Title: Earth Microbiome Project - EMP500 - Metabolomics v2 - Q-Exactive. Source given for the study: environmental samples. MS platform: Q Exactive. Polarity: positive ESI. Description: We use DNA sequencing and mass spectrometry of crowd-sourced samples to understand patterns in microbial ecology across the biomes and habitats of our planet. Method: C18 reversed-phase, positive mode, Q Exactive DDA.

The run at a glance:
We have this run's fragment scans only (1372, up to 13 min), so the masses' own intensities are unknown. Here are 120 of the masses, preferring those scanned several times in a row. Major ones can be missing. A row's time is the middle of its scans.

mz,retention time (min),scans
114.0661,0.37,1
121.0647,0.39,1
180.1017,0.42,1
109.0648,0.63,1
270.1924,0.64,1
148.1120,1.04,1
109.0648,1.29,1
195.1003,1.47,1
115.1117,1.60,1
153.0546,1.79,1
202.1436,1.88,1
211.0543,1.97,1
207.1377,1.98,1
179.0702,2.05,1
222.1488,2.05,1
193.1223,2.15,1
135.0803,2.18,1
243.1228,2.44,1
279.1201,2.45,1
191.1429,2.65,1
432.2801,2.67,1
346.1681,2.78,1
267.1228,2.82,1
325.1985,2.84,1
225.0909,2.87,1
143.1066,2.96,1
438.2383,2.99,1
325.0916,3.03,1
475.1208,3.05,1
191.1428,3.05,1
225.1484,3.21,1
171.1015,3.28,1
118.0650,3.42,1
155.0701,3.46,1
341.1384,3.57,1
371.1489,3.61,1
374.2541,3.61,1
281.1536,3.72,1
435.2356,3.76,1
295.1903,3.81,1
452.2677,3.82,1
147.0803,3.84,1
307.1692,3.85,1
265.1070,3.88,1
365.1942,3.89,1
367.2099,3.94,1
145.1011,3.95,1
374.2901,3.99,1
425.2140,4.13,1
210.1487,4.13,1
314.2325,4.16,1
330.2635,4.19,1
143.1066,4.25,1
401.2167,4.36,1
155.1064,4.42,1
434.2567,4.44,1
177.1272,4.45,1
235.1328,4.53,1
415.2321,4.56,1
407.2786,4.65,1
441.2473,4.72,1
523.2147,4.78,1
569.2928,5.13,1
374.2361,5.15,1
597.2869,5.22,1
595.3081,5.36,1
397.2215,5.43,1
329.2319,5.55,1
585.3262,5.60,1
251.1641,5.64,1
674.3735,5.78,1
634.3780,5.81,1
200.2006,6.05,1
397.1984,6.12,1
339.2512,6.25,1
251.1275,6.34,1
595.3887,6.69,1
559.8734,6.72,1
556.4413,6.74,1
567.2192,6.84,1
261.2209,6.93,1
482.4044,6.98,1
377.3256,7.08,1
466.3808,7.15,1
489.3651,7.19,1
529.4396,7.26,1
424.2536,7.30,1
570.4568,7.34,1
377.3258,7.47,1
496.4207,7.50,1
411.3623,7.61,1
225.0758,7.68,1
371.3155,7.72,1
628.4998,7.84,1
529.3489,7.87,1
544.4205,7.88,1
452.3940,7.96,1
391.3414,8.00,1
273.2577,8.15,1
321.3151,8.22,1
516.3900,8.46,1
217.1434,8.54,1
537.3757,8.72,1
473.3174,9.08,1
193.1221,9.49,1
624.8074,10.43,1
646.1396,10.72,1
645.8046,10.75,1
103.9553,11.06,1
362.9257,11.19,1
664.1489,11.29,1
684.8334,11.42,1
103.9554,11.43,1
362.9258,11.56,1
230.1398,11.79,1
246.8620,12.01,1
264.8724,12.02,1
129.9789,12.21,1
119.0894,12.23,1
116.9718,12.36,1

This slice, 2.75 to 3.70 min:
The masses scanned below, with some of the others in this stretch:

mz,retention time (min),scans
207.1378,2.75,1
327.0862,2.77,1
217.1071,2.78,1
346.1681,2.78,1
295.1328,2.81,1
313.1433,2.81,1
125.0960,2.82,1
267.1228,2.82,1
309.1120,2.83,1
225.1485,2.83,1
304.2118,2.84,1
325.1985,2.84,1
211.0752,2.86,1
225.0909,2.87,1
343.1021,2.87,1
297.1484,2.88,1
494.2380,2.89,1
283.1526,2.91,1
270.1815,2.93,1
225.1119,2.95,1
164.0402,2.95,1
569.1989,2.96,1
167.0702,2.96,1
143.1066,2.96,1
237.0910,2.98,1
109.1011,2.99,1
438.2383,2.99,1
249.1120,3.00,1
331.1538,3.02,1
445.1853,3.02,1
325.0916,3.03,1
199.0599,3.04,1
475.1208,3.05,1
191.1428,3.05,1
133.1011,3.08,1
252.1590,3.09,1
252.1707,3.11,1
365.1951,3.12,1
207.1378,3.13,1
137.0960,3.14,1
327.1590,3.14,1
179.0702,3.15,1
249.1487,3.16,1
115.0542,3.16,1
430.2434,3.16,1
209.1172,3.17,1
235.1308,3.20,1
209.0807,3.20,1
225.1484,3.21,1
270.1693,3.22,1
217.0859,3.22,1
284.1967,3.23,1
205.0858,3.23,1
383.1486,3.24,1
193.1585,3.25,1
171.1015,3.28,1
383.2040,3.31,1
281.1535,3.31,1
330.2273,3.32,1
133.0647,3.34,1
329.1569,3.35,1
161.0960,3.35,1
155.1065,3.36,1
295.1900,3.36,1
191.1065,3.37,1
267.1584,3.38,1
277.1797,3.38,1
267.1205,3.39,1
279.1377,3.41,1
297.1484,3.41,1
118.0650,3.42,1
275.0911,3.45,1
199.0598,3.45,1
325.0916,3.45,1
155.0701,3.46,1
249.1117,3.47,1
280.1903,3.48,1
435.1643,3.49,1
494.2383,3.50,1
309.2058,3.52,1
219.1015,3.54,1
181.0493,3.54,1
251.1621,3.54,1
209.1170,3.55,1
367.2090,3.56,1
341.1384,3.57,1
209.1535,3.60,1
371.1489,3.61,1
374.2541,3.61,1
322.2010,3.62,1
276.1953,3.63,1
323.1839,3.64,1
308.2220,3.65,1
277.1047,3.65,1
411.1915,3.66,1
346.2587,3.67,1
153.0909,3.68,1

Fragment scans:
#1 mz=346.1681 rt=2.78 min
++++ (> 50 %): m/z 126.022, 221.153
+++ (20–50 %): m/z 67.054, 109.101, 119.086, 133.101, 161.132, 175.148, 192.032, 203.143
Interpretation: A weak lead: FA 14:3;O amide of taurine, C16H27NO5S, [M+H]+. Confidence 0.80.
Peak assignments:
221.153 C14H21O2+
203.143 C14H19O+
192.032 C6H10NO4S+
175.148 C13H19+
161.132 C12H17+
133.101 C10H13+
126.022 C2H8NO3S+
119.086 C9H11+
109.101 C8H13+
67.054 C5H7+

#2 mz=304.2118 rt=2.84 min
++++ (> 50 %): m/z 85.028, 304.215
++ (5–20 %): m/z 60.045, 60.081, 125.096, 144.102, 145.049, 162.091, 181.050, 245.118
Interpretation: Fragments are those of a acylcarnitine. Mass fits CAR 8:0;O, C15H29NO5, as [M+H]+.
Peak assignments:
304.215 C15H30NO5+ precursor
162.091 C10H12NO+
145.049 C6H9O4+
144.102 C7H14NO2+
125.096 C8H13O+
85.028 C4H5O2+
60.081 C3H10N+
60.045 C2H6NO+

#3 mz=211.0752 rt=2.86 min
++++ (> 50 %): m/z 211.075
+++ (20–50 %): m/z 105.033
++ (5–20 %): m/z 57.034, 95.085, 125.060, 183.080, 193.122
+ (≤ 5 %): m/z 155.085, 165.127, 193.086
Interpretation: The ion is C14H11O2+. Possibly formed in the source. Confidence 1.00.
Peak assignments:
211.075 C14H11O2+ precursor
183.080 C13H11O+ (loss of CO)
155.085 C12H11+ (loss of C2O2)
105.033 C7H5O+
57.034 C3H5O+

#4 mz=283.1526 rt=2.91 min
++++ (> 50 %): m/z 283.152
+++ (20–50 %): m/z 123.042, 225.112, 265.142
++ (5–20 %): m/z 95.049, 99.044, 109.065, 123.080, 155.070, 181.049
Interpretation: Ion formula probably C14H20N4NaO+. This ion alone may not settle the call. Confidence 0.63.
Peak assignments:
283.152 C14H20N4NaO+ precursor
265.142 C14H18N4Na+ (loss of H2O)
225.112 C13H16NNaO+•
181.049 C10H8NNaO+•
155.070 C9H10NNa+•
123.080 C8H11O+
109.065 C7H9O+
95.049 C6H7O+

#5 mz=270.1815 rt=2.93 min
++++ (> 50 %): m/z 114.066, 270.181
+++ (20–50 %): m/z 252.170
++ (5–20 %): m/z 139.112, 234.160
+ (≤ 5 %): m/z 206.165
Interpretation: C13H24N3O3+; most likely C13H23N3O3 as [M+H]+. No structure assigned. Confidence 0.79.
Peak assignments:
270.181 C13H24N3O3+ precursor
252.170 C13H22N3O2+ (loss of H2O)
234.160 C13H20N3O+ (loss of 2 H2O)
206.165 C12H20N3+ (loss of CH2O2 + H2O)
139.112 C9H15O+
114.066 C4H8N3O+

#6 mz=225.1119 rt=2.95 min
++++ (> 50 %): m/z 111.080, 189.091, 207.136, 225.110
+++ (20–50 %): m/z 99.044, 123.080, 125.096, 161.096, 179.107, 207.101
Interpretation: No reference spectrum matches. Formula: undetermined. Mass differences fit H2O to 207.101, 2 H2O to 189.091, CH2O2 to 179.107, CH2O2 + H2O to 161.096. Fragments with one fitting formula: 125.096 C8H13O+, 123.080 C8H11O+, 111.080 C7H11O+, 99.044 C5H7O2+.

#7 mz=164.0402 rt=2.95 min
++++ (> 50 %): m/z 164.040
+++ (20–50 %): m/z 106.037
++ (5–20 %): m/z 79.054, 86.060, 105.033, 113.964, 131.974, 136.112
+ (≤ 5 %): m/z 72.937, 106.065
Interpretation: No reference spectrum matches. Formula: undetermined.

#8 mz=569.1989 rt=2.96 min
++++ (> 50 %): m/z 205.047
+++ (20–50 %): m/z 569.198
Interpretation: Ion formula probably C28H34NaO11+. Confidence 0.71.
Peak assignments:
569.198 C28H34NaO11+ precursor
205.047 C9H10NaO4+

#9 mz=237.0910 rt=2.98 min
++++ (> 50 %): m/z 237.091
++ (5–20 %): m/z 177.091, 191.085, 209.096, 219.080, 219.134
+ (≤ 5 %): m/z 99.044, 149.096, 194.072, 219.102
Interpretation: The ion is C16H13O2+.

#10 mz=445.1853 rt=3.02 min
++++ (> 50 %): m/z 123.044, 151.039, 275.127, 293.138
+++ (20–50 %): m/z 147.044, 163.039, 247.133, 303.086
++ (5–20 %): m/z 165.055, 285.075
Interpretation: C24H29O8+; most likely C24H28O8 as [M+H]+. No structure assigned. Confidence 0.72. Class: Flavonoids.
Peak assignments:
303.086 C16H15O6+
293.138 C16H21O5+
285.075 C16H13O5+
275.127 C16H19O4+
247.133 C15H19O3+
165.055 C9H9O3+
163.039 C9H7O3+
151.039 C8H7O3+
147.044 C9H7O2+
123.044 C7H7O2+

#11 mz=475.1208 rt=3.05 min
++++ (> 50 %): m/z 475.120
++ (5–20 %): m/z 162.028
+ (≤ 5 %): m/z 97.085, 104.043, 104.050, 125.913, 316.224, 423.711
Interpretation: Ion formula probably C21H24NaO11+. A better scan would help confirm this.

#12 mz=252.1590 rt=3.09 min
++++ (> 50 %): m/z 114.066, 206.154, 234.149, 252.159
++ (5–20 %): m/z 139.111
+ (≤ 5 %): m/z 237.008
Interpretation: Ion formula probably C14H22NO3+. Confidence 0.74.
Peak assignments:
252.159 C14H22NO3+ precursor
234.149 C14H20NO2+ (loss of H2O)
206.154 C13H20NO+ (loss of CH2O2)
139.111 C9H15O+

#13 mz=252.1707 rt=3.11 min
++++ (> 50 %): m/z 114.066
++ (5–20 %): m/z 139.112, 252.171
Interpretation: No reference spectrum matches. Formula candidates: C13H22N3O2+ 0.73. If right, neutral C13H21N3O2, [M+H]+. Assuming C13H22N3O2+: assigned ions: 139.112 C9H15O+, 114.066 C4H8N3O+.

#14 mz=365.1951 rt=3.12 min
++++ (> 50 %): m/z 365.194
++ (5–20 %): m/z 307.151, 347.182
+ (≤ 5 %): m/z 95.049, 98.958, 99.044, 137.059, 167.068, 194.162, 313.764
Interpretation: The ion is C20H29O6+. A better scan would help confirm this.

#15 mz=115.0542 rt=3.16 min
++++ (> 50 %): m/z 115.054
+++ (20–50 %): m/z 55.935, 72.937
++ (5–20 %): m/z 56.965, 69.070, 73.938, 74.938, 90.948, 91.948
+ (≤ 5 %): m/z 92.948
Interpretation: Reads as inorganic or metal-containing ion. Confidence 0.80.

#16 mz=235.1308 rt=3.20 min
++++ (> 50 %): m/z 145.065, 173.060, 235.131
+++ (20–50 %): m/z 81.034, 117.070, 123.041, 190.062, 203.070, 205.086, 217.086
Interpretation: Ion formula probably C12H20NaO3+. This spectrum alone may not be enough to confirm it.

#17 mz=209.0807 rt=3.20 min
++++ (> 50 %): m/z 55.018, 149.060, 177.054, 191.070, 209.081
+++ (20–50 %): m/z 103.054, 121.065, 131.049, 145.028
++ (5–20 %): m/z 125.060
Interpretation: Likely Sinapaldehyde, COc1cc(C=CC=O)cc(OC)c1O (C11H12O4, [M+H]+). Confidence 0.85. Class: Phenols.
Peak assignments:
209.081 C11H13O4+ precursor
191.070 C11H11O3+ (loss of H2O)
177.054 C10H9O3+ feruloyl acylium
149.060 C9H9O2+ (loss of C2H4O2)
145.028 C9H5O2+
131.049 C9H7O+ (loss of C2H6O3)
125.060 C7H9O2+ (loss of C4H4O2)
121.065 C8H9O+ (loss of C3H4O3)
103.054 C8H7+
55.018 C3H3O+
Candidates for C11H12O4 [M+H]+, with the chance of each:
Sinapaldehyde, COc1cc(C=CC=O)cc(OC)c1O (0.85)
other (0.15)

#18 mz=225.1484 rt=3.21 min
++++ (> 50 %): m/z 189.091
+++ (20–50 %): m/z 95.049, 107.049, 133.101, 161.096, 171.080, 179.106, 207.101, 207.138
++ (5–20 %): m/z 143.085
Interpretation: C13H21O3+; most likely C13H20O3 as [M+H]+. No structure assigned. Confidence 0.75.
Peak assignments:
207.138 C13H19O2+ (loss of H2O)
179.106 C11H15O2+ (loss of C2H6O)
161.096 C11H13O+
143.085 C11H11+
133.101 C10H13+ (loss of C3H8O3)
107.049 C7H7O+
95.049 C6H7O+

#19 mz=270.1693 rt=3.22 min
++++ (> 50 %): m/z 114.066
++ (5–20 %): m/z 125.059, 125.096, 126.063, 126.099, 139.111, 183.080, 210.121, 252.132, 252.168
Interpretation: The ion is C14H24NO4+. A better scan would help confirm this.

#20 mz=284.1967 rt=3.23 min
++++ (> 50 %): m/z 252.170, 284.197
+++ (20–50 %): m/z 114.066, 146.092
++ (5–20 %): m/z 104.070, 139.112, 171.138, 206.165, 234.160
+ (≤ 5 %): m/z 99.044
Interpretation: C14H26N3O3+; most likely C14H25N3O3 as [M+H]+. No structure assigned. Confidence 0.93.
Peak assignments:
284.197 C14H26N3O3+ precursor
252.170 C13H22N3O2+ (loss of CH4O)
234.160 C13H20N3O+
206.165 C12H20N3+ (loss of C2H6O3)
171.138 C10H19O2+
146.092 C5H12N3O2+
139.112 C9H15O+
114.066 C4H8N3O+
104.070 C4H10NO2+
99.044 C5H7O2+

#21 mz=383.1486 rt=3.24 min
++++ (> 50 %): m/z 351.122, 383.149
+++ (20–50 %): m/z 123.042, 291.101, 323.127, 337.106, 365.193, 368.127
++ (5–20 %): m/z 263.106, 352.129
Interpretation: The ion is C22H23O6+. Confidence 1.00.
Peak assignments:
383.149 C22H23O6+ precursor
352.129 C21H20O5+•
351.122 C21H19O5+ (loss of CH4O)
337.106 C20H17O5+ (loss of C2H6O)
323.127 C20H19O4+ (loss of C2H4O2)
291.101 C19H15O3+ (loss of C3H8O3)
263.106 C18H15O2+

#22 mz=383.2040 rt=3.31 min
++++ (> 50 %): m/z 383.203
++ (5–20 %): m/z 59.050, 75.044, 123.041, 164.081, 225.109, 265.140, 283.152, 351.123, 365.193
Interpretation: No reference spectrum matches. Formula: undetermined. Mass differences fit H2O to 365.193. Fragments with one fitting formula: 75.044 C3H7O2+, 59.050 C3H7O+.

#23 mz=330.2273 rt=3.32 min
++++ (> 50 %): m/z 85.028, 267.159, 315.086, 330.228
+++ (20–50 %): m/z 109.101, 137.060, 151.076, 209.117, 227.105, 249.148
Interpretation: Ion formula probably C17H32NO5+. Confidence 0.84. Class: Fatty Acyls.
Peak assignments:
330.228 C17H32NO5+ precursor
267.159 C15H23O4+
249.148 C15H21O3+
151.076 C9H11O2+
137.060 C8H9O2+
109.101 C8H13+
85.028 C4H5O2+

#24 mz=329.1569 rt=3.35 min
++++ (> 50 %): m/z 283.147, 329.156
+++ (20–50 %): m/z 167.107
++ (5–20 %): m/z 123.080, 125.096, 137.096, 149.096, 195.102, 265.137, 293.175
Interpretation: Ion formula probably C14H26NaO7+. This spectrum alone may not be enough to confirm it.

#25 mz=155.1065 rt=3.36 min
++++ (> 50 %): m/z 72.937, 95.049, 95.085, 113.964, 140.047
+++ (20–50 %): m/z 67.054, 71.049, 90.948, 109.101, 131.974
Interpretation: C9H15O2+; most likely C9H14O2 as [M+H]+. No structure assigned. Confidence 0.83.
Peak assignments:
109.101 C8H13+ (loss of CH2O2)
95.085 C7H11+ (loss of C2H4O2)
95.049 C6H7O+ (loss of C3H8O)
71.049 C4H7O+ (loss of C5H8O)
67.054 C5H7+ (loss of C4H8O2)

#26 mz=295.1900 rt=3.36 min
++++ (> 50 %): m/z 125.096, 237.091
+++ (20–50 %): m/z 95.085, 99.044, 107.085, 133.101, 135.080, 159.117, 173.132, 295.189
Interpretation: C17H27O4+; most likely C17H26O4 as [M+H]+. No structure assigned. Confidence 0.79.
Peak assignments:
295.189 C17H27O4+ precursor
173.132 C13H17+
159.117 C12H15+
135.080 C9H11O+
133.101 C10H13+
125.096 C8H13O+
107.085 C8H11+
99.044 C5H7O2+
95.085 C7H11+

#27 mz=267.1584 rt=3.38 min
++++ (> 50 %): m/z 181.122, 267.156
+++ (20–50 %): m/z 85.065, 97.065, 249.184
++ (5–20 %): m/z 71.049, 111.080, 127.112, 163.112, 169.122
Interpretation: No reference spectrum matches. Formula candidates: C15H23O4+ 0.81. Assuming C15H23O4+: fragments: 181.122 C11H17O2+, 169.122 C10H17O2+, 163.112 C11H15O+, 127.112 C8H15O+, 111.080 C7H11O+, 97.065 C6H9O+, 85.065 C5H9O+, 71.049 C4H7O+.

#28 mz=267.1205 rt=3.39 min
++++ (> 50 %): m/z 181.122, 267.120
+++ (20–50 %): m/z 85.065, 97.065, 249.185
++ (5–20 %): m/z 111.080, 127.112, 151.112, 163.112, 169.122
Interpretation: Ion formula probably C12H20NaO5+. A better scan would help confirm this. Confidence 0.78.
Peak assignments:
267.120 C12H20NaO5+ precursor
181.122 C11H17O2+ (loss of CH3NaO3)
169.122 C10H17O2+ (loss of C2H3NaO3)
163.112 C11H15O+
151.112 C10H15O+
127.112 C8H15O+
111.080 C7H11O+
97.065 C6H9O+
85.065 C5H9O+

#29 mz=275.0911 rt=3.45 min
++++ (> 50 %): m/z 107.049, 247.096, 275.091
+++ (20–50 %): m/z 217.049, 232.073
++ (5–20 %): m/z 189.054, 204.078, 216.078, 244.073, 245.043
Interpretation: The ion is C15H15O5+. Confidence 1.00.
Peak assignments:
275.091 C15H15O5+ precursor
247.096 C14H15O4+ (loss of CO)
245.043 C13H9O5+ (loss of C2H6)
244.073 C14H12O4+•
232.073 C13H12O4+•
217.049 C12H9O4+ (loss of C3H6O)
216.078 C13H12O3+•
204.078 C12H12O3+•
189.054 C11H9O3+ (loss of C4H6O2)
107.049 C7H7O+

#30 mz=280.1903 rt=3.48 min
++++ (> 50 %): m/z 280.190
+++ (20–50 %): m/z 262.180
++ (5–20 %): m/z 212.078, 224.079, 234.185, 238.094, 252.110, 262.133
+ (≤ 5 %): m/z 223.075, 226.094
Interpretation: Ion formula probably C16H26NO3+.

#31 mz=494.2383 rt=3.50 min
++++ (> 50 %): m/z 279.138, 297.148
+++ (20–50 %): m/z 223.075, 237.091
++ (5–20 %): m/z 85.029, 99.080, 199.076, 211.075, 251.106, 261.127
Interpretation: Tentatively OCC1OC(OC2CCc3ccc(O)c(c3)-c3cc(ccc3O)CCC(O)C2)C(O)C(O)C1O or a related isomer (C25H32O9, [M+NH4]+). Confidence 0.51.
Peak assignments:
297.148 C19H21O3+
261.127 C19H17O+
251.106 C17H15O2+
237.091 C16H13O2+
223.075 C15H11O2+
211.075 C14H11O2+
199.076 C13H11O2+
99.080 C6H11O+
85.029 C4H5O2+
Candidates for C25H32O9 [M+NH4]+, with the chance of each:
OCC1OC(OC2CCc3ccc(O)c(c3)-c3cc(ccc3O)CCC(O)C2)C(O)C(O)C1O (0.26)
other (0.74)

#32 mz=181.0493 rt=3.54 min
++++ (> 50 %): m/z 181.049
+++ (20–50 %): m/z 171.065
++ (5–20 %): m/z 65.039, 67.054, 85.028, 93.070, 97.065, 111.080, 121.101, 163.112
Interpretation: [M+H-H2O]+ of C9H10O5; best candidate, uncertain: Syringic acid, COc1cc(C(=O)O)cc(OC)c1O. Confidence 0.55.
Peak assignments:
181.049 C9H9O4+ precursor
97.065 C6H9O+ (loss of C3O3)
93.070 C7H9+ (loss of C2O4)
85.028 C4H5O2+ (loss of C5H4O2)
67.054 C5H7+
65.039 C5H5+
Candidates for C9H10O5 [M+H-H2O]+, with the chance of each:
Syringic acid, COc1cc(C(=O)O)cc(OC)c1O (0.55)
3-Hydroxy-4,5-dimethoxybenzoic acid, COc1cc(C(=O)O)cc(O)c1OC (0.05)
other (0.40)

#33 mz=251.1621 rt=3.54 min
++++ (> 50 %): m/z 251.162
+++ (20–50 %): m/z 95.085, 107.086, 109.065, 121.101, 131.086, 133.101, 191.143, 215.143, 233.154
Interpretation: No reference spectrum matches. Formula: undetermined. Fragments with one fitting formula: 133.101 C10H13+, 121.101 C9H13+, 95.085 C7H11+.

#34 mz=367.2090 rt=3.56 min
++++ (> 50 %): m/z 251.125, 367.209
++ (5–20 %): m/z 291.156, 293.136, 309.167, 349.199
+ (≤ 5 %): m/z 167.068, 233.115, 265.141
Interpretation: C18H32NaO6+; most likely C18H32O6 as [M+Na]+. No structure assigned. Confidence 0.88.
Peak assignments:
367.209 C18H32NaO6+ precursor
349.199 C18H30NaO5+ (loss of H2O)
309.167 C15H26NaO5+ (loss of C3H6O)
293.136 C14H22NaO5+ (loss of C4H10O)
291.156 C15H24NaO4+ (loss of C3H8O2)
265.141 C13H22NaO4+
251.125 C12H20NaO4+
233.115 C12H18NaO3+
167.068 C7H12NaO3+

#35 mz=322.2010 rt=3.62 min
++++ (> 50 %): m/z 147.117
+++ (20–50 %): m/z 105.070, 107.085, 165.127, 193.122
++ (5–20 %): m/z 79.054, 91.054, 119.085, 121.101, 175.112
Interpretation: The ion is C18H28NO4+. Confidence 1.00.
Peak assignments:
193.122 C12H17O2+
175.112 C12H15O+
165.127 C11H17O+
147.117 C11H15+
121.101 C9H13+
119.085 C9H11+
107.085 C8H11+
105.070 C8H9+
91.054 C7H7+
79.054 C6H7+

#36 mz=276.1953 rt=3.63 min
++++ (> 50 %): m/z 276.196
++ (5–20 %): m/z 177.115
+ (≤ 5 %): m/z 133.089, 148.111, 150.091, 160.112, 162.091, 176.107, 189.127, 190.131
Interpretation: Ion formula probably C17H26NO2+. Confidence 0.71.
Peak assignments:
276.196 C17H26NO2+ precursor
189.127 C13H17O+ (loss of C4H9NO)
176.107 C11H14NO+
162.091 C10H12NO+
160.112 C11H14N+
150.091 C9H12NO+
148.111 C10H14N+

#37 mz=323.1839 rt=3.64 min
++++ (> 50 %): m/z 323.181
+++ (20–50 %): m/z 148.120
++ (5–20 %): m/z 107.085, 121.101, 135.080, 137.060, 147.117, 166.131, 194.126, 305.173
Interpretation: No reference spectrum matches. Formula: undetermined. Mass differences fit H2O to 305.173. Fragments with one fitting formula: 147.117 C11H15+, 137.060 C8H9O2+, 135.080 C9H11O+, 121.101 C9H13+, 107.085 C8H11+.

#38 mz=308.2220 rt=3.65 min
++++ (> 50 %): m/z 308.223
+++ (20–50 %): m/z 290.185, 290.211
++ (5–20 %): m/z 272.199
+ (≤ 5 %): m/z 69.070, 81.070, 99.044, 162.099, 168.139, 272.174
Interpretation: The ion is C18H30NO3+.

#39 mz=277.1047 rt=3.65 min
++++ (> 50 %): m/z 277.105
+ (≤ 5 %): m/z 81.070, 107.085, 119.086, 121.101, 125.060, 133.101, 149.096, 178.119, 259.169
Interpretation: C13H18NaO5+; most likely C13H18O5 as [M+Na]+. No structure assigned. Confidence 0.88.
Peak assignments:
277.105 C13H18NaO5+ precursor
149.096 C10H13O+
133.101 C10H13+
125.060 C7H9O2+
121.101 C9H13+
119.086 C9H11+
107.085 C8H11+
81.070 C6H9+

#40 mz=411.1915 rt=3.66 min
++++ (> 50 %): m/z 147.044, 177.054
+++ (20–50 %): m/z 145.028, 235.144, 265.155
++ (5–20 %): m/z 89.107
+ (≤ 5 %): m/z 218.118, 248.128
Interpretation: Likely COc1cc(C=CC(=O)NCCCCNC(=O)C=Cc2ccc(O)cc2)ccc1O (C23H26N2O5, [M+H]+). Confidence 0.72. Class: Cinnamic acids and derivatives.
Peak assignments:
265.155 C14H21N2O3+
248.128 C14H18NO3+ from *CCCCNC(=O)C=Cc1ccc(O)c(OC)c1
235.144 C13H19N2O2+ from *NCCCCNC(=O)C=Cc1ccc(O)cc1
218.118 C13H16NO2+ from *CCCCNC(=O)C=Cc1ccc(O)cc1
177.054 C10H9O3+ feruloyl acylium
147.044 C9H7O2+ coumaroyl acylium
145.028 C9H5O2+
89.107 C4H13N2+
Candidates for C23H26N2O5 [M+H]+, with the chance of each:
COc1cc(C=CC(=O)NCCCCNC(=O)C=Cc2ccc(O)cc2)ccc1O (0.72)
Coumaroyl feruloylputrescine, COc1cc(C=CC(=O)N(CCCCN)C(=O)C=Cc2ccc(O)cc2)ccc1O (0.04)
other (0.24)

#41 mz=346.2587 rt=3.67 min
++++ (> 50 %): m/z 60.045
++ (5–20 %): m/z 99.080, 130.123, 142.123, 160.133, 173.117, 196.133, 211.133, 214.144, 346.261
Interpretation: C18H36NO5+; most likely C18H35NO5 as [M+H]+. No structure assigned. A better scan would help confirm this. Confidence 0.82.
Peak assignments:
346.261 C18H36NO5+ precursor
214.144 C11H20NO3+
173.117 C9H17O3+
160.133 C8H18NO2+
142.123 C8H16NO+
130.123 C7H16NO+
99.080 C6H11O+
60.045 C2H6NO+

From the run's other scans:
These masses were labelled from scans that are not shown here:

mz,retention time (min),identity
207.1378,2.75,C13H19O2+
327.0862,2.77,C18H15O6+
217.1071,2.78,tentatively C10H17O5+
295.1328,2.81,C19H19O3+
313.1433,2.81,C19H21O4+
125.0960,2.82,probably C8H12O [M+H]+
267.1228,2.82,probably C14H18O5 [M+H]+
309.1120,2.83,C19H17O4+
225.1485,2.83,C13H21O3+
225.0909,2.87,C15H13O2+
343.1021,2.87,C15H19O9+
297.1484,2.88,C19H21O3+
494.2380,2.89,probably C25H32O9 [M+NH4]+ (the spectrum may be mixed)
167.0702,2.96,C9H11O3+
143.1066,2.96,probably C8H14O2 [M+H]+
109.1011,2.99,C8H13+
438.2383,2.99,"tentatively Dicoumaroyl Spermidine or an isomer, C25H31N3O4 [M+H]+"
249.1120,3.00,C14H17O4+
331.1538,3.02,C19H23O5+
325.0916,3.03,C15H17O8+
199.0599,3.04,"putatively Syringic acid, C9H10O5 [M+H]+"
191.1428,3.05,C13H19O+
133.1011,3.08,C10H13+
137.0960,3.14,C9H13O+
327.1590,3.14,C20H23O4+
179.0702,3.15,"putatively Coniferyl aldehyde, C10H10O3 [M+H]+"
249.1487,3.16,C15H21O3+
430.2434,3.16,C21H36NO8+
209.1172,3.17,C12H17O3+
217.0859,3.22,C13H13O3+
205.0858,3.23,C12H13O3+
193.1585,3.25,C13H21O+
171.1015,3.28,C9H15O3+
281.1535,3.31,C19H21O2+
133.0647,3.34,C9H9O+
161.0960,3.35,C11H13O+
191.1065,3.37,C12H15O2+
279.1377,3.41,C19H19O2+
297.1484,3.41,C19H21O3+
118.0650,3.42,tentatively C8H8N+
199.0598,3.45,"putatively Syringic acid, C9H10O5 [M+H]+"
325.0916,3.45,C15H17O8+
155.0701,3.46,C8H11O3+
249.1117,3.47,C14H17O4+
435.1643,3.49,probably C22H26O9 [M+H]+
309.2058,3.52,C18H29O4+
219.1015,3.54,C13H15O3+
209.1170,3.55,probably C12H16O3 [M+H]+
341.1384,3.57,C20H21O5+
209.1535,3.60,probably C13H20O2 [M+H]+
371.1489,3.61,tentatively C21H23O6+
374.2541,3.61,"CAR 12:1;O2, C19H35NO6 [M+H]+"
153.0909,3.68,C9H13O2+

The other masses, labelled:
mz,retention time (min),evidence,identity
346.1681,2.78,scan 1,"tentatively FA 14:3;O amide of taurine, C16H27NO5S [M+H]+"
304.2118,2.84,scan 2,"CAR 8:0;O, C15H29NO5 [M+H]+"
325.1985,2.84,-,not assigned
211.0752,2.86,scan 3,C14H11O2+
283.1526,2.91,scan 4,tentatively C14H20N4NaO+
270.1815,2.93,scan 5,probably C13H23N3O3 [M+H]+
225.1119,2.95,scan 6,not assigned
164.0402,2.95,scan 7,not assigned
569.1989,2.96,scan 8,tentatively C28H34NaO11+
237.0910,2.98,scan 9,probably C16H13O2+
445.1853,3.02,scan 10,probably C24H28O8 [M+H]+
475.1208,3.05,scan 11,tentatively C21H24NaO11+
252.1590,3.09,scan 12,tentatively C14H22NO3+
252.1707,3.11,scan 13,not assigned
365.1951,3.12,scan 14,probably C20H29O6+
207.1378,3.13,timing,probably [M+H-H2O]+ of the molecule that gives 225.1484 (C13H20O3)
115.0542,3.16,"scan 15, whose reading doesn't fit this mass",not assigned
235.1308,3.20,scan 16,tentatively C12H20NaO3+
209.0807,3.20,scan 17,"likely Sinapaldehyde, C11H12O4 [M+H]+"
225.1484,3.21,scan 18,probably C13H20O3 [M+H]+
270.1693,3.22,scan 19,probably C14H24NO4+
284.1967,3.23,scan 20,probably C14H25N3O3 [M+H]+
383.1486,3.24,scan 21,C22H23O6+
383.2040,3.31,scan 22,not assigned
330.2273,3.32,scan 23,tentatively C17H32NO5+
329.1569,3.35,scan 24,tentatively C14H26NaO7+
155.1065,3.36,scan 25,probably C9H14O2 [M+H]+
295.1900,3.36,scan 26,probably C17H26O4 [M+H]+
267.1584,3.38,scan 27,not assigned
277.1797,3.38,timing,probably [M+H-H2O]+ of the molecule that gives 295.1900 (C17H26O4)
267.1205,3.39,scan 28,tentatively C12H20NaO5+
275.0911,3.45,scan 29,C15H15O5+
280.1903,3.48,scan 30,tentatively C16H26NO3+
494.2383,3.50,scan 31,"tentatively OCC1OC(OC2CCc3ccc(O)c(c3)-c3cc(ccc3O)CCC(O)C2)C(O)C(O)C1O or an isomer, C25H32O9 [M+NH4]+"
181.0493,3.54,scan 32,"tentatively Syringic acid, C9H10O5 [M+H-H2O]+"
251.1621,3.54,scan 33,not assigned
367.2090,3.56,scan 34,probably C18H32O6 [M+Na]+
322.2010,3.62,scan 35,C18H28NO4+
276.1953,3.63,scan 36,tentatively C17H26NO2+
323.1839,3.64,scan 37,not assigned
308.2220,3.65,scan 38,probably C18H30NO3+
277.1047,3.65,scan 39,probably C13H18O5 [M+Na]+
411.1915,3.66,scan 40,"likely COc1cc(C=CC(=O)NCCCCNC(=O)C=Cc2ccc(O)cc2)ccc1O, C23H26N2O5 [M+H]+"
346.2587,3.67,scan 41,probably C18H35NO5 [M+H]+

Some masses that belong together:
- At 3.21 min, 2 masses probably come from one molecule, C13H20O3: 225.1484 [M+H]+ and 207.1378 [M+H-H2O]+.
- At 3.36 min, 2 masses probably come from one molecule, C17H26O4: 295.1900 [M+H]+ and 277.1797 [M+H-H2O]+.